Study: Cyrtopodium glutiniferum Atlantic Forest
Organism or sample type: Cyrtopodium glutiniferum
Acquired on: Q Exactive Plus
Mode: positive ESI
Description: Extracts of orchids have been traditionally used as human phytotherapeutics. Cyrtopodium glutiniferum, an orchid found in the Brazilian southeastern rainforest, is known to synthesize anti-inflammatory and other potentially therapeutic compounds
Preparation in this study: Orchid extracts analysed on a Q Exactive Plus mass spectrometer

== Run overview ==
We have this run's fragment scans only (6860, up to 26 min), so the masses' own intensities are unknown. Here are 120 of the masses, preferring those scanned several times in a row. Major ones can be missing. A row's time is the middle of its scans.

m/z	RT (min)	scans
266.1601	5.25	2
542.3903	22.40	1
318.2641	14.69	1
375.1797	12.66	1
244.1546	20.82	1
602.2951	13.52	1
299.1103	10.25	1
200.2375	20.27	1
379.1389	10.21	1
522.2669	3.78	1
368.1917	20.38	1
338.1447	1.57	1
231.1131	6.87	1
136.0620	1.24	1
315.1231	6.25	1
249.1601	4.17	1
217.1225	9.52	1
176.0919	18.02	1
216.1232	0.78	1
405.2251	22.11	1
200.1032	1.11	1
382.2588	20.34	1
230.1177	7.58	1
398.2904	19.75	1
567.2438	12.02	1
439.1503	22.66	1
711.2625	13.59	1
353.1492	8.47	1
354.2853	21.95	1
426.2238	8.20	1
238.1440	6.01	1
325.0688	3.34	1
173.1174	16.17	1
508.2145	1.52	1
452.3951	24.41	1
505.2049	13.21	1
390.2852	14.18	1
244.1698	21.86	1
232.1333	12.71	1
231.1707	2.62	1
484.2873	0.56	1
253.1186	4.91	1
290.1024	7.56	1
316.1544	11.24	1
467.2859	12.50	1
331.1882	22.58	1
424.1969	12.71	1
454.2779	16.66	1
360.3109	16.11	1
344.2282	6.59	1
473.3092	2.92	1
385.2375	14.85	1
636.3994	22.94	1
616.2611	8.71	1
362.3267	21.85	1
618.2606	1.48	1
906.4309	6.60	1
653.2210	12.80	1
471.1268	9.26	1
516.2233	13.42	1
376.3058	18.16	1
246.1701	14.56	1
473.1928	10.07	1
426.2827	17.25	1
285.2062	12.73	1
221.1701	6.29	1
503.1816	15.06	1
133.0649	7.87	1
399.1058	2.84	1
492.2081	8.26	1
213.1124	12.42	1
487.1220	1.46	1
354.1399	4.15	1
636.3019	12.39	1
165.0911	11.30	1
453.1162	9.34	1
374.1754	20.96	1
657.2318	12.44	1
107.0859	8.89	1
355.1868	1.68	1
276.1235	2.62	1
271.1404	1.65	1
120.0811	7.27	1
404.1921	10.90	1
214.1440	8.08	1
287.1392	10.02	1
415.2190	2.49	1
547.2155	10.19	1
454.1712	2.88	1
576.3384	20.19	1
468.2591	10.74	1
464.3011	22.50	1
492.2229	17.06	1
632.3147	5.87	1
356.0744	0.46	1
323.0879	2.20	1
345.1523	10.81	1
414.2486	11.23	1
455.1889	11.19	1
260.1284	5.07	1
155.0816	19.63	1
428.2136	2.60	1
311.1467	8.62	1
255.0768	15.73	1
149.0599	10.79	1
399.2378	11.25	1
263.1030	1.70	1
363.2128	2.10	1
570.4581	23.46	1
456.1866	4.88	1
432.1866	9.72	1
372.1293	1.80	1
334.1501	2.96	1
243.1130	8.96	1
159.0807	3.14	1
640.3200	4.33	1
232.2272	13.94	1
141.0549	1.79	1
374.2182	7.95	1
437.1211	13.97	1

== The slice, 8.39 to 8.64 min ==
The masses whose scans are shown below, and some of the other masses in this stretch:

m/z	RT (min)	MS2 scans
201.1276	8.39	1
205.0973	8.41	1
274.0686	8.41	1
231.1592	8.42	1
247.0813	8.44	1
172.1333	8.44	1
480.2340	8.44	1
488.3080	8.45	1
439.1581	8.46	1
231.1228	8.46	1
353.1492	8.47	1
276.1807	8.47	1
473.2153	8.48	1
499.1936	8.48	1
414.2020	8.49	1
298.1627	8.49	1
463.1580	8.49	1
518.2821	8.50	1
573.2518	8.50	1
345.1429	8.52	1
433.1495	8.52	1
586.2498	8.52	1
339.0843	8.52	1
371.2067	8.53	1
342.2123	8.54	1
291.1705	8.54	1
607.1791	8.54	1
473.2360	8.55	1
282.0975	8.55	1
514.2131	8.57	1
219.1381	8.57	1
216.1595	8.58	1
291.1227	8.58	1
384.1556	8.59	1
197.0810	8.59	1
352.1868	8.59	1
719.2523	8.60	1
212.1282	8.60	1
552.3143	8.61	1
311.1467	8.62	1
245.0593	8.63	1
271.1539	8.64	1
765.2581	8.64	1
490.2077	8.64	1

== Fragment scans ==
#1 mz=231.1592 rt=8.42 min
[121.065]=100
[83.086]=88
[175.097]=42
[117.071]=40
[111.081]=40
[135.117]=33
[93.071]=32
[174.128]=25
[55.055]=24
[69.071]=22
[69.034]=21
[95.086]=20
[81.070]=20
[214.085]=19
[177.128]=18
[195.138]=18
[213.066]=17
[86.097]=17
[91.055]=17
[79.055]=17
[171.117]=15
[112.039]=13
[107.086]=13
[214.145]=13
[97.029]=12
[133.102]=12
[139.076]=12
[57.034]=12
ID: Formula C12H22O4 ([M+H]+), rings plus double bonds: 2. No structure assigned.

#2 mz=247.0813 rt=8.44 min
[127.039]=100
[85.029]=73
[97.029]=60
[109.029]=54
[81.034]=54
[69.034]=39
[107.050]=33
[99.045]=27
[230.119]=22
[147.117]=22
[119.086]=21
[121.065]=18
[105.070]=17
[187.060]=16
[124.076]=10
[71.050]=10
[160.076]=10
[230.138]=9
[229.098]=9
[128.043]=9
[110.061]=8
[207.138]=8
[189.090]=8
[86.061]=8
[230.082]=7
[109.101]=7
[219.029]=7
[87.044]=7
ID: Ion formula C10H15O7+; adduct and structure open. Confidence 0.99.

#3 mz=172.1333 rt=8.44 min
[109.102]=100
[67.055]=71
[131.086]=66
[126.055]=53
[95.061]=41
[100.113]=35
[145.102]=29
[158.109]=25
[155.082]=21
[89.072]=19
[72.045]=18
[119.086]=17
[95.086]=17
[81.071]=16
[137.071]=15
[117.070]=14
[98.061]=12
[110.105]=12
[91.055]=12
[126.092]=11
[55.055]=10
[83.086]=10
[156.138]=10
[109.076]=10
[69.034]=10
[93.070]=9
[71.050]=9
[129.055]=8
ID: Ion formula C9H18NO2+; adduct and structure open. Confidence 1.00.

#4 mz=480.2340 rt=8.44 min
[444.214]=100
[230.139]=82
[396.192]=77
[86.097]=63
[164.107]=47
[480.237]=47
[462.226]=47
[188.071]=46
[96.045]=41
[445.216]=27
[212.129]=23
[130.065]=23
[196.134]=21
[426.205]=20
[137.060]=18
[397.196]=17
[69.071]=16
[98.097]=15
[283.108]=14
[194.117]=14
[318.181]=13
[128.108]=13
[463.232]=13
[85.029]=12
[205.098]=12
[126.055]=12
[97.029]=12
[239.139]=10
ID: C23H34N3O8+; most likely C23H33N3O8 as [M+H]+. No structure assigned. Confidence 0.91. Likely class: Carboxylic acids and derivatives.
Structure candidates for C23H33N3O8 [M+H]+, most likely first: CC(C)CC(NCC(=O)C(O)C(O)C(O)CO)C(=O)NC(Cc1c[nH]c2ccccc12)C(=O)O (in silico) (0.15); CCC(C)C(NCC(=O)C(O)C(O)C(O)CO)C(=O)NC(Cc1c[nH]c2ccccc12)C(=O)O (in silico) (0.04); not listed (0.81)

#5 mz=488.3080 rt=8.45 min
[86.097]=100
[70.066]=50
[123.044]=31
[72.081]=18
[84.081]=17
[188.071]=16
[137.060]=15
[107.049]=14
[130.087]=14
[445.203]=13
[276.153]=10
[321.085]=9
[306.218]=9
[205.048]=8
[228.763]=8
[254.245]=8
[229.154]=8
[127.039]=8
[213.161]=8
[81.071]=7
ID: C22H42N5O7+; most likely C22H41N5O7 as [M+H]+. No structure assigned. Confidence 0.89. Likely class: Polypeptides. This scan alone may not settle the call.

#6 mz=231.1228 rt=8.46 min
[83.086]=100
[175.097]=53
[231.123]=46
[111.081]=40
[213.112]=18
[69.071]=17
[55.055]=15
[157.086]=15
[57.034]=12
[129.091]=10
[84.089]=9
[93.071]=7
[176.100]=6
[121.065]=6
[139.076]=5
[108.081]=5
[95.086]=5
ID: C11H19O5+; most likely C11H18O5 as [M+H]+. No structure assigned. Confidence 0.85.
Structure candidates for C11H18O5 [M+H]+, most likely first: 8-(oxiran-2-ylmethoxy)-8-oxooctanoic acid, O=C(O)CCCCCCC(=O)OCC1CO1 (0.29); not listed (0.71)

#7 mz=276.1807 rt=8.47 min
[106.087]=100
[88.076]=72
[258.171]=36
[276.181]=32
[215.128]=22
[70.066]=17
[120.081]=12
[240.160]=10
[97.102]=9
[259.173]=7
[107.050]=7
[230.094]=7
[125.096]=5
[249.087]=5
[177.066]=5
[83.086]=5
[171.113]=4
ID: Fragment formulas: 258.171 C13H24NO4+, 215.128 C11H19O4+, 106.087 C4H12NO2+, 88.076 C4H10NO+. C13H26NO5+; most likely C13H25NO5 as [M+H]+. No structure assigned. Confidence 0.96.
Structure candidates for C13H25NO5 [M+H]+, most likely first: O=C(O)CCCCCCCC(=O)OCCNCCO (in silico) (0.19); O=C(O)CCCCCCCC(=O)N(CCO)CCO (in silico) (0.05); not listed (0.76)

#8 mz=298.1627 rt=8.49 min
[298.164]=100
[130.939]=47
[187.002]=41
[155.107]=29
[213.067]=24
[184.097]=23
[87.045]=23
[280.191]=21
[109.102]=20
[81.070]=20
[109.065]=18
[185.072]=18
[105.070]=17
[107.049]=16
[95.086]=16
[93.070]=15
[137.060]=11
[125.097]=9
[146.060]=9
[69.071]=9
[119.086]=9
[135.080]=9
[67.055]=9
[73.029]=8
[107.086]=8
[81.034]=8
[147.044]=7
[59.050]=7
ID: Comes out with scan 7, and the two masses fit one molecule, C13H25NO5, as [M+H]+ there and [M+Na]+ here. So this ion is probably C13H25NNaO5+.

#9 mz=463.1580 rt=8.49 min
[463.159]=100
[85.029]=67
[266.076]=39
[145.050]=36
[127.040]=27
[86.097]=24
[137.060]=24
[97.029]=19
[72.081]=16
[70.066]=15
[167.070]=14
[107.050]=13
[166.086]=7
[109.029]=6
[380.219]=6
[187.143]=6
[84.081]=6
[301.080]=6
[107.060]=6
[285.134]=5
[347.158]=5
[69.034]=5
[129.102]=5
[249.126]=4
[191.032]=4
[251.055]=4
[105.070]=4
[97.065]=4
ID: By mass alone: 145.050 C6H9O4+, 127.040 C6H7O3+, 97.029 C5H5O2+, 86.097 C5H12N+, 85.029 C4H5O2+. Possible markers: 86.097 (leucine or isoleucine immonium). No confident formula. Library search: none.

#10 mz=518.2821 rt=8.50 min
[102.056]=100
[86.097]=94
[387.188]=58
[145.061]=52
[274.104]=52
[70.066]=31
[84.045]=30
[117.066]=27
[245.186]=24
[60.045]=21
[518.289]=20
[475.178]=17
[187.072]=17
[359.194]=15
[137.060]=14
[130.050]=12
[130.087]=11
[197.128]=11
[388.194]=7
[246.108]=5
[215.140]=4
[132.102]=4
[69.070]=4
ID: C22H40N5O9+; most likely C22H39N5O9 as [M+H]+. No structure assigned. Confidence 0.99.

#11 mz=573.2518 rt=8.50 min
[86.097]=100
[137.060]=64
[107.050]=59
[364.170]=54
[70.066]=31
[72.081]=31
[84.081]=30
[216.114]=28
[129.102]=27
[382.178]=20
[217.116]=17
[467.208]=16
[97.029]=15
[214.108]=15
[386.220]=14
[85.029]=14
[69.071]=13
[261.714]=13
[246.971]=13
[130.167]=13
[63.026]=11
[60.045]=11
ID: By mass alone: 107.050 C7H7O+, 86.097 C5H12N+, 84.081 C5H10N+, 72.081 C4H10N+, 70.066 C4H8N+. Possible markers: 86.097 (leucine or isoleucine immonium), 84.081 (lysine or pipecolate immonium), 70.066 (proline immonium). No confident formula. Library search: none.

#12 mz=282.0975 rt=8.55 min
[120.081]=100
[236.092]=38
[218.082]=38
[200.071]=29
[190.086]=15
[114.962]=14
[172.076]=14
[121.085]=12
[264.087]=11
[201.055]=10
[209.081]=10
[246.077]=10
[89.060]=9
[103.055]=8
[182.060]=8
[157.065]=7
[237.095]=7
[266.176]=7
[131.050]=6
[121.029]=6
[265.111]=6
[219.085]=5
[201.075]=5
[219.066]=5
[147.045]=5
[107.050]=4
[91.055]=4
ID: C13H16NO6+; most likely C13H15NO6 as [M+H]+. No structure assigned. Confidence 0.96. Likely class: Carboxylic acids and derivatives.
Structure candidates for C13H15NO6 [M+H]+, most likely first: O=C(O)CC(O)C(=O)NC(Cc1ccccc1)C(=O)O (in silico) (0.15); O=C(CC(O)C(=O)O)NC(Cc1ccccc1)C(=O)O (in silico) (0.07); not listed (0.78)

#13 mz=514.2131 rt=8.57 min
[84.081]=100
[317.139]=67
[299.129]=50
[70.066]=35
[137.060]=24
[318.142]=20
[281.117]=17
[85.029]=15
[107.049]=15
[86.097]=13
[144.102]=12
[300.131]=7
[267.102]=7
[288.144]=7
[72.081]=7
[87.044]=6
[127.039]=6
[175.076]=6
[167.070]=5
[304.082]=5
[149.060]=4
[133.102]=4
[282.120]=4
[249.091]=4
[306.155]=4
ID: Fragment formulas: 317.139 C18H21O5+, 84.081 C5H10N+. Tentative composition C20H36NO14+. Confidence 0.58.

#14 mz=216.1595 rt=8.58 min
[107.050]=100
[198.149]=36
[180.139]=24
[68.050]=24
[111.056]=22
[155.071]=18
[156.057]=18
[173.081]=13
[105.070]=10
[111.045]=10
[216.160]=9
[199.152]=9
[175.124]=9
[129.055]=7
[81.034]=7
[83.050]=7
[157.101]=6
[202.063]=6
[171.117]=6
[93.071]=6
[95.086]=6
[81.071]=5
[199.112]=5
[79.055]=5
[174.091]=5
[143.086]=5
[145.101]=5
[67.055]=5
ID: Peaks explained: 198.149 C11H20NO2+, 180.139 C11H18NO+, 107.050 C7H7O+. C11H22NO3+; most likely C11H21NO3 as [M+H]+. No structure assigned. Confidence 0.93.

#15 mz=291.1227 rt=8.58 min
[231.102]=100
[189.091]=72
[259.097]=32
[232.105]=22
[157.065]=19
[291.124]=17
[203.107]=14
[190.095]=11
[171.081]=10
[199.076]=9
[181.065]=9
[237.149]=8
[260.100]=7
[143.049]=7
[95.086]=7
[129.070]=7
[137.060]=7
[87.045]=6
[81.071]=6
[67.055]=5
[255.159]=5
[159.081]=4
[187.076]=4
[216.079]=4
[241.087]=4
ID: Assigned product ions: 259.097 C15H15O4+, 231.102 C14H15O3+, 189.091 C12H13O2+, 157.065 C11H9O+. C16H19O5+; most likely C16H18O5 as [M+H]+. No structure assigned. Confidence 0.87.

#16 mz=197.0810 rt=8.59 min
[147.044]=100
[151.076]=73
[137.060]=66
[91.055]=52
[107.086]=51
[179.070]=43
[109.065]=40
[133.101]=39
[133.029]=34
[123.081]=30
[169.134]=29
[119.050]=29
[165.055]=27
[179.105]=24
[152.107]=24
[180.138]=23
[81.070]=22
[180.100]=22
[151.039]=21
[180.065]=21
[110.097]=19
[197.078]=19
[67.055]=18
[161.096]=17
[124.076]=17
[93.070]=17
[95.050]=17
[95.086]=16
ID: C10H13O4+; most likely C10H12O4 as [M+H]+. No structure assigned. Confidence 0.84.

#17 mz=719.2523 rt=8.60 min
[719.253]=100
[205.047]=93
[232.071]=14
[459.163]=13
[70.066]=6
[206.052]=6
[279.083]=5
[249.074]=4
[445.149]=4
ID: C33H44NaO16+; most likely C33H44O16 as [M+Na]+. No structure assigned. Confidence 0.91.
Structure candidates for C33H44O16 [M+Na]+, most likely first: COc1cc(C(O)C(CO)Oc2c(OC)cc(C(O)C(CO)Oc3c(OC)cc(C(O)C(O)CO)cc3OC)cc2OC)cc(OC)c1O (in silico) (0.21); not listed (0.79)

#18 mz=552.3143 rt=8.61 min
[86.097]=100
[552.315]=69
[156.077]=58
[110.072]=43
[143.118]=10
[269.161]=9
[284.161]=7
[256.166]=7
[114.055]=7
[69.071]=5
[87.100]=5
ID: Assigned product ions: 156.077 C6H10N3O2+, 143.118 C7H15N2O+, 110.072 C5H8N3+, 86.097 C5H12N+. Ion formula C25H42N7O7+; adduct and structure open. Confidence 0.99. Likely class: Polypeptides.

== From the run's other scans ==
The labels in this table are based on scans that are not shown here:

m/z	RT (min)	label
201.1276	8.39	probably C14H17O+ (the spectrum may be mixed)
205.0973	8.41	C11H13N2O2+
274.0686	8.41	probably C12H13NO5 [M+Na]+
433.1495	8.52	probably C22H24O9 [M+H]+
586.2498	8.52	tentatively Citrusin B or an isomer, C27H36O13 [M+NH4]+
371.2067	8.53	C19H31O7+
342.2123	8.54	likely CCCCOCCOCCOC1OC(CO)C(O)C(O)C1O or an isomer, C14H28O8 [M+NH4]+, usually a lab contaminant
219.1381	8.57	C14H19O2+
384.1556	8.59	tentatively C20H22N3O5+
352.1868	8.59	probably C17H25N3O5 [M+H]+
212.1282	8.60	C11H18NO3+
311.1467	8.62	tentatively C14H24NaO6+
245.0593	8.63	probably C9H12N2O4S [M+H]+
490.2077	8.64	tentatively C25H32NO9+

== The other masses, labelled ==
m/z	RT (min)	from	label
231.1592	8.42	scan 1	probably C12H22O4 [M+H]+
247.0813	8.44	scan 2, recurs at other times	C10H15O7+ (perhaps background, or a peak's tail)
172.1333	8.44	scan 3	C9H18NO2+
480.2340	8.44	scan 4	probably C23H33N3O8 [M+H]+
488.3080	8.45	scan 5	probably C22H41N5O7 [M+H]+
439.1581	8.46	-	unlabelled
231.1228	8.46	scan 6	probably C11H18O5 [M+H]+
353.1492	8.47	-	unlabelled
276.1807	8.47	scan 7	probably C13H25NO5 [M+H]+
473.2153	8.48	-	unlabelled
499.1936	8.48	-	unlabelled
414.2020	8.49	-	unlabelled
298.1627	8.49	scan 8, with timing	probably [M+Na]+ of the molecule that gives 276.1807 (C13H25NO5)
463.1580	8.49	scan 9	unlabelled
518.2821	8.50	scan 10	probably C22H39N5O9 [M+H]+
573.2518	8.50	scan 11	unlabelled
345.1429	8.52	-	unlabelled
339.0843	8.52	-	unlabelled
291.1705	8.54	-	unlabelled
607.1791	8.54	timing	probably [M+K]+ of the molecule that gives 586.2498 (tentatively Citrusin B or an isomer)
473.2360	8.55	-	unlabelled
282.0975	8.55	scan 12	probably C13H15NO6 [M+H]+
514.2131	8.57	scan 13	tentatively C20H36NO14+
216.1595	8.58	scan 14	probably C11H21NO3 [M+H]+
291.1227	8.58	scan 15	probably C16H18O5 [M+H]+
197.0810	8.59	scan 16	probably C10H12O4 [M+H]+
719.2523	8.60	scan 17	probably C33H44O16 [M+Na]+
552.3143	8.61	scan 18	C25H42N7O7+
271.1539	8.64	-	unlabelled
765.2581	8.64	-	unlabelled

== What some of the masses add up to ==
- At 8.47 min, 2 masses probably come from one molecule, C13H25NO5: 276.1807 [M+H]+ and 298.1627 [M+Na]+.
- At 8.52 min, 2 masses probably come from one molecule, tentatively Citrusin B or an isomer (C27H36O13): 586.2498 [M+NH4]+ and 607.1791 [M+K]+.